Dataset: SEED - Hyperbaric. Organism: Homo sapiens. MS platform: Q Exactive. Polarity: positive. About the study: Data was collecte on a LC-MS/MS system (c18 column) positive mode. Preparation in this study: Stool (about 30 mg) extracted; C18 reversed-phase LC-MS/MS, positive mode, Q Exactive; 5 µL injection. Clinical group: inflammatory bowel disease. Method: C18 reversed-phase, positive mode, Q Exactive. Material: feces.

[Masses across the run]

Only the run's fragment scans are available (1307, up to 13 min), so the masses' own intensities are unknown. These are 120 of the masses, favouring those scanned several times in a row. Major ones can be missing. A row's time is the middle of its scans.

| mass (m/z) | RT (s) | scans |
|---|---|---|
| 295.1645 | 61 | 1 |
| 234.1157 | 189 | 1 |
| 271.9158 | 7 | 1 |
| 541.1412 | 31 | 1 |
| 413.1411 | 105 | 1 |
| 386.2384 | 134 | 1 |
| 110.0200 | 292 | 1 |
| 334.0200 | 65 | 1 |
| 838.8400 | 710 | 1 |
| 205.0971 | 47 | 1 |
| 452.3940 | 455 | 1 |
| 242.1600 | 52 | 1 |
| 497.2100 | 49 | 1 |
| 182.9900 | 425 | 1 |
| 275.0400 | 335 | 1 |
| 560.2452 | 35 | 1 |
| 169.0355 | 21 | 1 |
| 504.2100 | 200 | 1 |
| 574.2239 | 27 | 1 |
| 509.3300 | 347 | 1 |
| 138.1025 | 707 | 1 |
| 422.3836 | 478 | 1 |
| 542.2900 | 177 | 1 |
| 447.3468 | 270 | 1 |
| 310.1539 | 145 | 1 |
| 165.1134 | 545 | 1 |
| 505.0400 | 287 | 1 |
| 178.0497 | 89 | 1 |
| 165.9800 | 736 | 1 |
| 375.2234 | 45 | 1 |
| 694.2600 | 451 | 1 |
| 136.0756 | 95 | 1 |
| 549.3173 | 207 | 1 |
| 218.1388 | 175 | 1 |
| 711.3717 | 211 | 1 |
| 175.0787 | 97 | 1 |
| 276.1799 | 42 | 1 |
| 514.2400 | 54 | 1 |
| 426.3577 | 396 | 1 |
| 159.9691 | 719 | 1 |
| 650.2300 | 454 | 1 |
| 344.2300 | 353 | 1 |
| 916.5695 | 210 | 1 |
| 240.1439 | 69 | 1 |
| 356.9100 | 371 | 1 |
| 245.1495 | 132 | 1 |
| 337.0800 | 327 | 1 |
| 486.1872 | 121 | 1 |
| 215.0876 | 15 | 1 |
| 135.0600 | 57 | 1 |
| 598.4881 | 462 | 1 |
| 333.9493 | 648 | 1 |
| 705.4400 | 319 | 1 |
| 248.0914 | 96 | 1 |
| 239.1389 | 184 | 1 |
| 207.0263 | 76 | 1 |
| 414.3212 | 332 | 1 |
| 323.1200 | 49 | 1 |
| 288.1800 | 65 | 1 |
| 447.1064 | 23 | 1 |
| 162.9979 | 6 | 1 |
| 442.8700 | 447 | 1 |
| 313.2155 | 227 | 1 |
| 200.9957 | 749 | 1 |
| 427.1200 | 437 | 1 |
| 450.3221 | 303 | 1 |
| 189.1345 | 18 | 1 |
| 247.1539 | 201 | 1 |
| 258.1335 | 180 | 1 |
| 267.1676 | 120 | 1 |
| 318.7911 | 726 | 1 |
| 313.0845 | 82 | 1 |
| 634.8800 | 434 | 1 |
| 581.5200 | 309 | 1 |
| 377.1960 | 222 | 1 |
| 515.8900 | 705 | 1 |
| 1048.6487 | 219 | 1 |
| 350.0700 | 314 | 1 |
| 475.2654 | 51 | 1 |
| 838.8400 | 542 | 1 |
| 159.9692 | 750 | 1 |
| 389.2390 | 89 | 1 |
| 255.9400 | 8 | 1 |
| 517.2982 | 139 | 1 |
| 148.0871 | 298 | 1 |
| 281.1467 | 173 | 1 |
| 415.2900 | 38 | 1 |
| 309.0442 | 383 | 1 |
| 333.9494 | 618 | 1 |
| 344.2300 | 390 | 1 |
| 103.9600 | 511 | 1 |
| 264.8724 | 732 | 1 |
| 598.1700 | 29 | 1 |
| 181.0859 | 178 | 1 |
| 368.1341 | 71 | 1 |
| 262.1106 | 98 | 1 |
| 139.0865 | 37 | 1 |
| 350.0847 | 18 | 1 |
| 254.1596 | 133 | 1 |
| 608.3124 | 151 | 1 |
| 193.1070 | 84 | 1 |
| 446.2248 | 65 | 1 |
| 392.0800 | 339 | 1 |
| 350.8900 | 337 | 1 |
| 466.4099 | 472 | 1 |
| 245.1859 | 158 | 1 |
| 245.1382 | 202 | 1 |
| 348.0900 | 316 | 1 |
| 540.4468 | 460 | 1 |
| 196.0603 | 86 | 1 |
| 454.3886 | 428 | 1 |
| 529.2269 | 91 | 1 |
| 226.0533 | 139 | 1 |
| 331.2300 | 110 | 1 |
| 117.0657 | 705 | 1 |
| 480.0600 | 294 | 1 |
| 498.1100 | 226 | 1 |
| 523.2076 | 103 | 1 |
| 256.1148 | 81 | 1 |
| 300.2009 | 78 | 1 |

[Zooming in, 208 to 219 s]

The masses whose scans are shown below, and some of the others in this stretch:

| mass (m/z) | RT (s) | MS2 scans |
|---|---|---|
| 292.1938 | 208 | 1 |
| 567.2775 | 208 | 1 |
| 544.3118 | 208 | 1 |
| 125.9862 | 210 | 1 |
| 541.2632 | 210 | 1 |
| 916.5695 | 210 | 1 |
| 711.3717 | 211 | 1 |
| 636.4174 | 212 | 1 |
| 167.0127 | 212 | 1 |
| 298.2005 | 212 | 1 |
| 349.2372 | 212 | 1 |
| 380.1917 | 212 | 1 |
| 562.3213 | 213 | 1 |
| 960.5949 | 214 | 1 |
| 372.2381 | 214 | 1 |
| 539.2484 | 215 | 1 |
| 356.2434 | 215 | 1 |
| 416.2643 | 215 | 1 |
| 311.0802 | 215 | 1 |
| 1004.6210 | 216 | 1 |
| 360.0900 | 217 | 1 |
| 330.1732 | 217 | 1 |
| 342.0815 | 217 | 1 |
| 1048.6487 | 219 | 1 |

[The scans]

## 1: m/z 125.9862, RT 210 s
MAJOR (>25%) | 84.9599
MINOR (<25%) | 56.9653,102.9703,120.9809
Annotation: Probably not a sample metabolite as such: calcium adduct ion, CaC3H4NO2+. Confidence 0.65.

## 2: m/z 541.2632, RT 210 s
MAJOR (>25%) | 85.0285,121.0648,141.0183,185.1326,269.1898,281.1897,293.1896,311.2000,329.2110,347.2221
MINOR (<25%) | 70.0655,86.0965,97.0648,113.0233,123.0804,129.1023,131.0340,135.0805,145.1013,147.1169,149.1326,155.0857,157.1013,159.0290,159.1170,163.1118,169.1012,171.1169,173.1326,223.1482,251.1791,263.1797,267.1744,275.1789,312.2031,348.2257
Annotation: Low-mass fragments fit 173.1326 C13H17+, 171.1169 C13H15+, 169.1012 C13H13+, 163.1118 C11H15O+, 159.1170 C12H15+, 159.0290 C6H7O5+, 157.1013 C12H13+, 155.0857 C12H11+, 149.1326 C11H17+, 147.1169 C11H15+, 145.1013 C11H13+, 135.0805 C9H11O+, 129.1023 C6H13N2O+, 123.0804 C8H11O+, 121.0648 C8H9O+, 113.0233 C5H5O3+, 97.0648 C6H9O+, 86.0965 C5H12N+, 85.0285 C4H5O2+, 70.0655 C4H8N+.

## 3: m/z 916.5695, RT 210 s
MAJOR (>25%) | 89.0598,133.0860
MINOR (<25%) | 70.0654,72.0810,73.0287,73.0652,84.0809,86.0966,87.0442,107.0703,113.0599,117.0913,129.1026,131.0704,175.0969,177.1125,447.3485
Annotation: [M+NH4]+ of C40H82O21, probably OCCOCCOCCOCCOCCOCCOCCOCCOCCOCCOCCOCCOCCOCCOCCOCCOCCOCCOCCOCCO. Confidence 0.76.
Structure candidates for C40H82O21 [M+NH4]+, most likely first: OCCOCCOCCOCCOCCOCCOCCOCCOCCOCCOCCOCCOCCOCCOCCOCCOCCOCCOCCOCCO (76%); none of these (24%)
Annotated peaks: m/z 87.0442 C4H7O2+; m/z 89.0598 C4H9O2+ (piece *CCOCCO); m/z 131.0704 C6H11O3+; m/z 133.0860 C6H13O3+ (piece *CCOCCOCCO); m/z 175.0969 C8H15O4+; m/z 177.1125 C8H17O4+ (piece *CCOCCOCCOCCO)

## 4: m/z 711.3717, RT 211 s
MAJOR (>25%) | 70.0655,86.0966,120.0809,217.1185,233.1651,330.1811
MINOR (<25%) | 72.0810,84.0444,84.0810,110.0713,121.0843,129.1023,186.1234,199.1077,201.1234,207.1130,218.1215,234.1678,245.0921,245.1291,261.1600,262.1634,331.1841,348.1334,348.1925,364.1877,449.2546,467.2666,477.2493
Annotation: Likely formula C36H50N6O9 ([M+H]+, ion C36H51N6O9+). Confidence 1.00.
Annotated peaks: m/z 70.0655 C4H8N+; m/z 72.0810 C4H10N+; m/z 84.0810 C5H10N+; m/z 86.0966 C5H12N+; m/z 110.0713 C5H8N3+; m/z 120.0809 C8H10N+; m/z 129.1023 C6H13N2O+; m/z 199.1077 C9H15N2O3+; m/z 207.1130 C11H15N2O2+; m/z 217.1185 C9H17N2O4+; m/z 233.1651 C14H21N2O+; m/z 261.1600 C15H21N2O2+; m/z 330.1811 C18H24N3O3+; m/z 348.1334 C20H18N3O3+; m/z 348.1925 C18H26N3O4+; m/z 364.1877 C18H26N3O5+

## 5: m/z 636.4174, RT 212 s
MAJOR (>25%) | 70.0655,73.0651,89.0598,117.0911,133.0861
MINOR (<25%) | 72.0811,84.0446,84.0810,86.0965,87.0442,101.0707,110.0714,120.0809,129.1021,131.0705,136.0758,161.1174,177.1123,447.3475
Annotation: Ion formula C28H62NO14+; adduct and structure open. Confidence 0.91. Likely class: Organooxygen compounds.
Annotated peaks: m/z 73.0651 C4H9O+; m/z 87.0442 C4H7O2+; m/z 89.0598 C4H9O2+; m/z 117.0911 C6H13O2+; m/z 133.0861 C6H13O3+; m/z 161.1174 C8H17O3+; m/z 177.1123 C8H17O4+

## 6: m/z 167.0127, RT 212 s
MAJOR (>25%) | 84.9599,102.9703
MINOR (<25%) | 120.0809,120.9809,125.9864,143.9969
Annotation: Probably not a sample metabolite as such: calcium adduct ion, CaC5H7N2O2+. Confidence 0.86.

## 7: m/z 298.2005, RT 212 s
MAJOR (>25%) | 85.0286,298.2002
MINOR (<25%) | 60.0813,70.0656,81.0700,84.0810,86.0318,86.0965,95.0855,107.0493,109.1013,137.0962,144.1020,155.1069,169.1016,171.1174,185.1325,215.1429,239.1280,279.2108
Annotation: Level 3: CAR 9:2 | C16H27NO4 | [M+H]+.
Annotated peaks: m/z 60.0813 C3H10N+; m/z 84.0810 C5H10N+; m/z 85.0286 C4H5O2+; m/z 109.1013 C8H13+; m/z 137.0962 C9H13O+; m/z 155.1069 C9H15O2+; m/z 239.1280 C13H19O4+; m/z 298.2002 C16H28NO4+ (precursor)

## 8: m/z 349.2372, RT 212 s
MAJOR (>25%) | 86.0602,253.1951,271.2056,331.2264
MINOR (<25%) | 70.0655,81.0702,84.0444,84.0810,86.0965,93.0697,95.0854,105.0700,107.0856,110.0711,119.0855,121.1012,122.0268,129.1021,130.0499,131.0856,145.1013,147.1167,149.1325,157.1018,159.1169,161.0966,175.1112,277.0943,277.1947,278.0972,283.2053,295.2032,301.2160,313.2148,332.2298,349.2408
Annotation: Level 4: C21H32O4 | [M+H]+.
Annotated peaks: m/z 81.0702 C6H9+; m/z 93.0697 C7H9+; m/z 95.0854 C7H11+; m/z 105.0700 C8H9+; m/z 107.0856 C8H11+; m/z 119.0855 C9H11+; m/z 121.1012 C9H13+; m/z 131.0856 C10H11+; m/z 145.1013 C11H13+; m/z 147.1167 C11H15+; m/z 149.1325 C11H17+; m/z 157.1018 C12H13+; m/z 159.1169 C12H15+; m/z 161.0966 C11H13O+; m/z 175.1112 C12H15O+; m/z 253.1951 C19H25+; m/z 271.2056 C19H27O+; m/z 277.1947 C21H25+; m/z 283.2053 C20H27O+; m/z 301.2160 C20H29O2+; m/z 313.2148 C21H29O2+; m/z 331.2264 C21H31O3+; m/z 349.2408 C21H33O4+ (precursor)

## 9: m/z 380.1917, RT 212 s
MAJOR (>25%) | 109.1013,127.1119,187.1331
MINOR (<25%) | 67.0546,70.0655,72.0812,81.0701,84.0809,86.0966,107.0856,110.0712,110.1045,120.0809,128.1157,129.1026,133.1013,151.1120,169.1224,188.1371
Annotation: Likely formula C16H26O9 ([M+NH4]+, ion C16H30NO9+). Confidence 0.96.
Annotated peaks: m/z 67.0546 C5H7+; m/z 109.1013 C8H13+; m/z 127.1119 C8H15O+; m/z 133.1013 C10H13+; m/z 151.1120 C10H15O+; m/z 169.1224 C10H17O2+; m/z 187.1331 C10H19O3+

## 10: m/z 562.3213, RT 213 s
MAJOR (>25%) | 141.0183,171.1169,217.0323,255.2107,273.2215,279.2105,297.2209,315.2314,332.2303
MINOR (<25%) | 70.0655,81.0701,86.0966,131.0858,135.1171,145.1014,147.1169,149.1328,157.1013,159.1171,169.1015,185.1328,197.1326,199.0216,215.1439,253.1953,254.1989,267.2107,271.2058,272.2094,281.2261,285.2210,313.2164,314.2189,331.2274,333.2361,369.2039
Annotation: Low-mass fragments fit 171.1169 C13H15+, 169.1015 C13H13+, 159.1171 C12H15+, 157.1013 C12H13+, 149.1328 C11H17+, 147.1169 C11H15+, 145.1014 C11H13+, 135.1171 C10H15+, 131.0858 C10H11+, 86.0966 C5H12N+, 81.0701 C6H9+, 70.0655 C4H8N+.

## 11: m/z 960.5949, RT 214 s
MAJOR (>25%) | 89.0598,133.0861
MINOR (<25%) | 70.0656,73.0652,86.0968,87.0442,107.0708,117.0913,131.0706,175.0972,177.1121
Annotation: [M+NH4]+ of C42H86O22, probably OCCOCCOCCOCCOCCOCCOCCOCCOCCOCCOCCOCCOCCOCCOCCOCCOCCOCCOCCOCCOCCO. Confidence 0.77.
Structure candidates for C42H86O22 [M+NH4]+, most likely first: OCCOCCOCCOCCOCCOCCOCCOCCOCCOCCOCCOCCOCCOCCOCCOCCOCCOCCOCCOCCOCCO (77%); none of these (23%)
Annotated peaks: m/z 87.0442 C4H7O2+; m/z 89.0598 C4H9O2+ (piece *CCOCCO); m/z 131.0706 C6H11O3+; m/z 133.0861 C6H13O3+ (piece *CCOCCOCCO); m/z 177.1121 C8H17O4+ (piece *CCOCCOCCOCCO)

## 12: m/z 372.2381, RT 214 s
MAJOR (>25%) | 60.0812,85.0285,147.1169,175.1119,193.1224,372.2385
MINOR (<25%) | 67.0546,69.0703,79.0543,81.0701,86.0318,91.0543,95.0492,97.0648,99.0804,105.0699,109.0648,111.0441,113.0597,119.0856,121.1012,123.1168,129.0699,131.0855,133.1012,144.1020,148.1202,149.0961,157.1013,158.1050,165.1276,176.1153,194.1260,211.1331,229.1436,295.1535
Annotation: acylcarnitine; CAR 12:2;O2; C19H33NO6; [M+H]+. The places of the oxygens and of any double bond are not determined.
Annotated peaks: m/z 60.0812 C3H10N+; m/z 67.0546 C5H7+; m/z 69.0703 C5H9+; m/z 81.0701 C6H9+; m/z 85.0285 C4H5O2+; m/z 91.0543 C7H7+; m/z 95.0492 C6H7O+; m/z 97.0648 C6H9O+; m/z 105.0699 C8H9+; m/z 109.0648 C7H9O+; m/z 113.0597 C6H9O2+; m/z 119.0856 C9H11+; m/z 129.0699 C10H9+; m/z 133.1012 C10H13+; m/z 144.1020 C7H14NO2+; m/z 147.1169 C11H15+; m/z 149.0961 C10H13O+; m/z 157.1013 C12H13+; m/z 165.1276 C11H17O+; m/z 175.1119 C12H15O+; m/z 193.1224 C12H17O2+; m/z 211.1331 C12H19O3+; m/z 229.1436 C12H21O4+; m/z 295.1535 C16H23O5+; m/z 372.2385 C19H34NO6+ (precursor)

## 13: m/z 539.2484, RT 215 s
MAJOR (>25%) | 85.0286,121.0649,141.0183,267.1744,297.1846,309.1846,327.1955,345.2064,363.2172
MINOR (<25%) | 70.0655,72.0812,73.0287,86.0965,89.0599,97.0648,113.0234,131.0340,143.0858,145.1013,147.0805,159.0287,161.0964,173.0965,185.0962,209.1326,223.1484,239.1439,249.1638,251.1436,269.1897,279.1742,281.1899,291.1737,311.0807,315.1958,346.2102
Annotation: Precursor loses C6H8O6 to 363.2172. Low-mass fragments fit 145.1013 C11H13+, 143.0858 C11H11+, 121.0649 C8H9O+, 113.0234 C5H5O3+, 97.0648 C6H9O+, 89.0599 C4H9O2+, 86.0965 C5H12N+, 85.0286 C4H5O2+, 73.0287 C3H5O2+, 72.0812 C4H10N+, 70.0655 C4H8N+.

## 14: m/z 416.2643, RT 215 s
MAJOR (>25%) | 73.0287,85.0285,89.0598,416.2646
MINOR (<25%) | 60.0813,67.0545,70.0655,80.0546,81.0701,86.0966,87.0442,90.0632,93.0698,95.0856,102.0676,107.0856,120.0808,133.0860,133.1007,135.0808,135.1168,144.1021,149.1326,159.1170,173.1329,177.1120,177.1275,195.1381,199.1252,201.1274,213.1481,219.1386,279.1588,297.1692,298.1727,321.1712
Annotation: Best ion formula, uncertain: C21H38NO7+. Confidence 0.52.
Annotated peaks: m/z 60.0813 C3H10N+; m/z 67.0545 C5H7+; m/z 70.0655 C4H8N+; m/z 73.0287 C3H5O2+; m/z 81.0701 C6H9+; m/z 85.0285 C4H5O2+; m/z 86.0966 C5H12N+; m/z 87.0442 C4H7O2+; m/z 89.0598 C4H9O2+; m/z 93.0698 C7H9+; m/z 95.0856 C7H11+; m/z 107.0856 C8H11+; m/z 120.0808 C8H10N+; m/z 133.0860 C6H13O3+; m/z 133.1007 C10H13+; m/z 135.0808 C9H11O+; m/z 135.1168 C10H15+; m/z 144.1021 C7H14NO2+; m/z 149.1326 C11H17+; m/z 159.1170 C12H15+; m/z 173.1329 C13H17+; m/z 177.1120 C8H17O4+; m/z 177.1275 C12H17O+; m/z 195.1381 C12H19O2+; m/z 201.1274 C14H17O+; m/z 213.1481 C12H21O3+; m/z 219.1386 C14H19O2+; m/z 297.1692 C16H25O5+; m/z 321.1712 C18H25O5+; m/z 416.2646 C21H38NO7+ (precursor)

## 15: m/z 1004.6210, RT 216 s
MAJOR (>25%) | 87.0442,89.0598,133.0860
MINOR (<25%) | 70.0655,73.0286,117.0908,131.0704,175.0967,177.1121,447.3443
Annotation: [M+NH4]+ of C44H90O23, probably OCCOCCOCCOCCOCCOCCOCCOCCOCCOCCOCCOCCOCCOCCOCCOCCOCCOCCOCCOCCOCCOCCO. Confidence 0.75.
Structure candidates for C44H90O23 [M+NH4]+, most likely first: OCCOCCOCCOCCOCCOCCOCCOCCOCCOCCOCCOCCOCCOCCOCCOCCOCCOCCOCCOCCOCCOCCO (75%); none of these (25%)
Annotated peaks: m/z 87.0442 C4H7O2+; m/z 89.0598 C4H9O2+ (piece *CCOCCO); m/z 131.0704 C6H11O3+; m/z 133.0860 C6H13O3+ (piece *CCOCCOCCO); m/z 177.1121 C8H17O4+ (piece *CCOCCOCCOCCO)

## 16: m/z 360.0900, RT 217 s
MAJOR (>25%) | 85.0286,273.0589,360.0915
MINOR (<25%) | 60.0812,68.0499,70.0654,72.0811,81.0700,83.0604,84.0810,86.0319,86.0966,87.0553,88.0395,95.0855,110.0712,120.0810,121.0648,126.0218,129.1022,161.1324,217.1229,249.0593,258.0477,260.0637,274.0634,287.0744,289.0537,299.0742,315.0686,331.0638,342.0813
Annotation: Likely formula C18H15ClFN3O2 ([M+H]+, ion C18H16ClFN3O2+). Confidence 0.87.
Annotated peaks: m/z 60.0812 C3H10N+; m/z 68.0499 C4H6N+; m/z 70.0654 C4H8N+; m/z 72.0811 C4H10N+; m/z 84.0810 C5H10N+; m/z 85.0286 C4H5O2+; m/z 88.0395 C3H6NO2+; m/z 95.0855 C7H11+; m/z 121.0648 C8H9O+; m/z 273.0589 C15H11ClFN2+; m/z 287.0744 C16H13ClFN2+; m/z 299.0742 C17H13ClFN2+; m/z 315.0686 C17H13ClFN2O+; m/z 331.0638 C17H13ClFN2O2+; m/z 342.0813 C18H14ClFN3O+; m/z 360.0915 C18H16ClFN3O2+ (precursor)

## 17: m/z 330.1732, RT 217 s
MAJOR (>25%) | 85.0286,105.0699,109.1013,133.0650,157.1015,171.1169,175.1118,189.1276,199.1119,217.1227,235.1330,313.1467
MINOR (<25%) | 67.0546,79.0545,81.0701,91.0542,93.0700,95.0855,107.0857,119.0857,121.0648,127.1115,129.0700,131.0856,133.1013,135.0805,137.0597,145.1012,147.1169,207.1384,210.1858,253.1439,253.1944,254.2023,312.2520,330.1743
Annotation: Best ion formula, uncertain: C16H28NO4S+. This spectrum alone may not be enough to confirm it. Confidence 0.52.
Annotated peaks: m/z 67.0546 C5H7+; m/z 79.0545 C6H7+; m/z 81.0701 C6H9+; m/z 85.0286 C4H5O2+; m/z 91.0542 C7H7+; m/z 93.0700 C7H9+; m/z 95.0855 C7H11+; m/z 105.0699 C8H9+; m/z 107.0857 C8H11+; m/z 109.1013 C8H13+; m/z 119.0857 C9H11+; m/z 121.0648 C8H9O+; m/z 127.1115 C8H15O+; m/z 129.0700 C10H9+; m/z 131.0856 C10H11+; m/z 133.0650 C9H9O+; m/z 133.1013 C10H13+; m/z 135.0805 C9H11O+; m/z 137.0597 C8H9O2+; m/z 145.1012 C11H13+; m/z 147.1169 C11H15+; m/z 157.1015 C12H13+; m/z 171.1169 C13H15+; m/z 175.1118 C12H15O+; m/z 189.1276 C13H17O+; m/z 199.1119 C14H15O+; m/z 207.1384 C13H19O2+; m/z 210.1858 C13H24NO+; m/z 217.1227 C14H17O2+; m/z 235.1330 C14H19O3+; m/z 253.1439 C14H21O4+; m/z 313.1467 C16H25O4S+; m/z 330.1743 C16H28NO4S+ (precursor)

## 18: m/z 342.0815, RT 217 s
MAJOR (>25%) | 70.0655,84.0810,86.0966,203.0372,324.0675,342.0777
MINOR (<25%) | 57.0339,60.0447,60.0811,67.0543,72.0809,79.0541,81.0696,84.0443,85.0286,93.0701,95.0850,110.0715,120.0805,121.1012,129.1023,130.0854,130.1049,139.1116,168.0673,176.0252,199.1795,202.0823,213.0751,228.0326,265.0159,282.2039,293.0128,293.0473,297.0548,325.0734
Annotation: Low-mass fragments fit 139.1116 C9H15O+, 129.1023 C6H13N2O+, 121.1012 C9H13+, 95.0850 C7H11+, 93.0701 C7H9+, 86.0966 C5H12N+, 85.0286 C4H5O2+, 84.0810 C5H10N+, 81.0696 C6H9+, 70.0655 C4H8N+.

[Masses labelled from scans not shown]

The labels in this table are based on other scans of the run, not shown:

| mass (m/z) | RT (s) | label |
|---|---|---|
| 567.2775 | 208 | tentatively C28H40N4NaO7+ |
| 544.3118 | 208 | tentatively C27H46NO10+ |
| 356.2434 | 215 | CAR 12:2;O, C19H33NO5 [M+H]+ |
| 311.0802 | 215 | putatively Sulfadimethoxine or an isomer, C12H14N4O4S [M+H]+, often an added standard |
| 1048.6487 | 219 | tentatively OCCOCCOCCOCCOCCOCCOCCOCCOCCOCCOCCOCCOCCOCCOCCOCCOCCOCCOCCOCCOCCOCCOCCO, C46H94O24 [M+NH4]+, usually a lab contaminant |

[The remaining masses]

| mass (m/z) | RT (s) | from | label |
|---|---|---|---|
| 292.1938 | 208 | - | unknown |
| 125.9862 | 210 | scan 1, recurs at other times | probably a calcium adduct ion (perhaps background, or a peak's tail) |
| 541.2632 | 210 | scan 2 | unknown |
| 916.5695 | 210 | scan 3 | likely OCCOCCOCCOCCOCCOCCOCCOCCOCCOCCOCCOCCOCCOCCOCCOCCOCCOCCOCCOCCO, C40H82O21 [M+NH4]+, usually a lab contaminant |
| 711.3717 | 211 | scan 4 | probably C36H50N6O9 [M+H]+ |
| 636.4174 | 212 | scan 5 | C28H62NO14+ |
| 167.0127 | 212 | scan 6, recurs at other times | probably a calcium adduct ion (perhaps background, or a peak's tail) |
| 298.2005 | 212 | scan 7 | CAR 9:2, C16H27NO4 [M+H]+ |
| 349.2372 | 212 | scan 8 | probably C21H32O4 [M+H]+ |
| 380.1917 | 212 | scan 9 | probably C16H26O9 [M+NH4]+ |
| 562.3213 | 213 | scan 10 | unknown |
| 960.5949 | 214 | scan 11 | likely OCCOCCOCCOCCOCCOCCOCCOCCOCCOCCOCCOCCOCCOCCOCCOCCOCCOCCOCCOCCOCCO, C42H86O22 [M+NH4]+, usually a lab contaminant |
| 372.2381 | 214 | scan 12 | CAR 12:2;O2, C19H33NO6 [M+H]+ |
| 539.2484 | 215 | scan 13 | unknown |
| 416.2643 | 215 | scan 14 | tentatively C21H38NO7+ |
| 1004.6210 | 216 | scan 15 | likely OCCOCCOCCOCCOCCOCCOCCOCCOCCOCCOCCOCCOCCOCCOCCOCCOCCOCCOCCOCCOCCOCCO, C44H90O23 [M+NH4]+, usually a lab contaminant |
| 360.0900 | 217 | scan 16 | probably C18H15ClFN3O2 [M+H]+ |
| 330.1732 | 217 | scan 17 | tentatively C16H28NO4S+ |
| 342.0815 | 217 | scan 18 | unknown |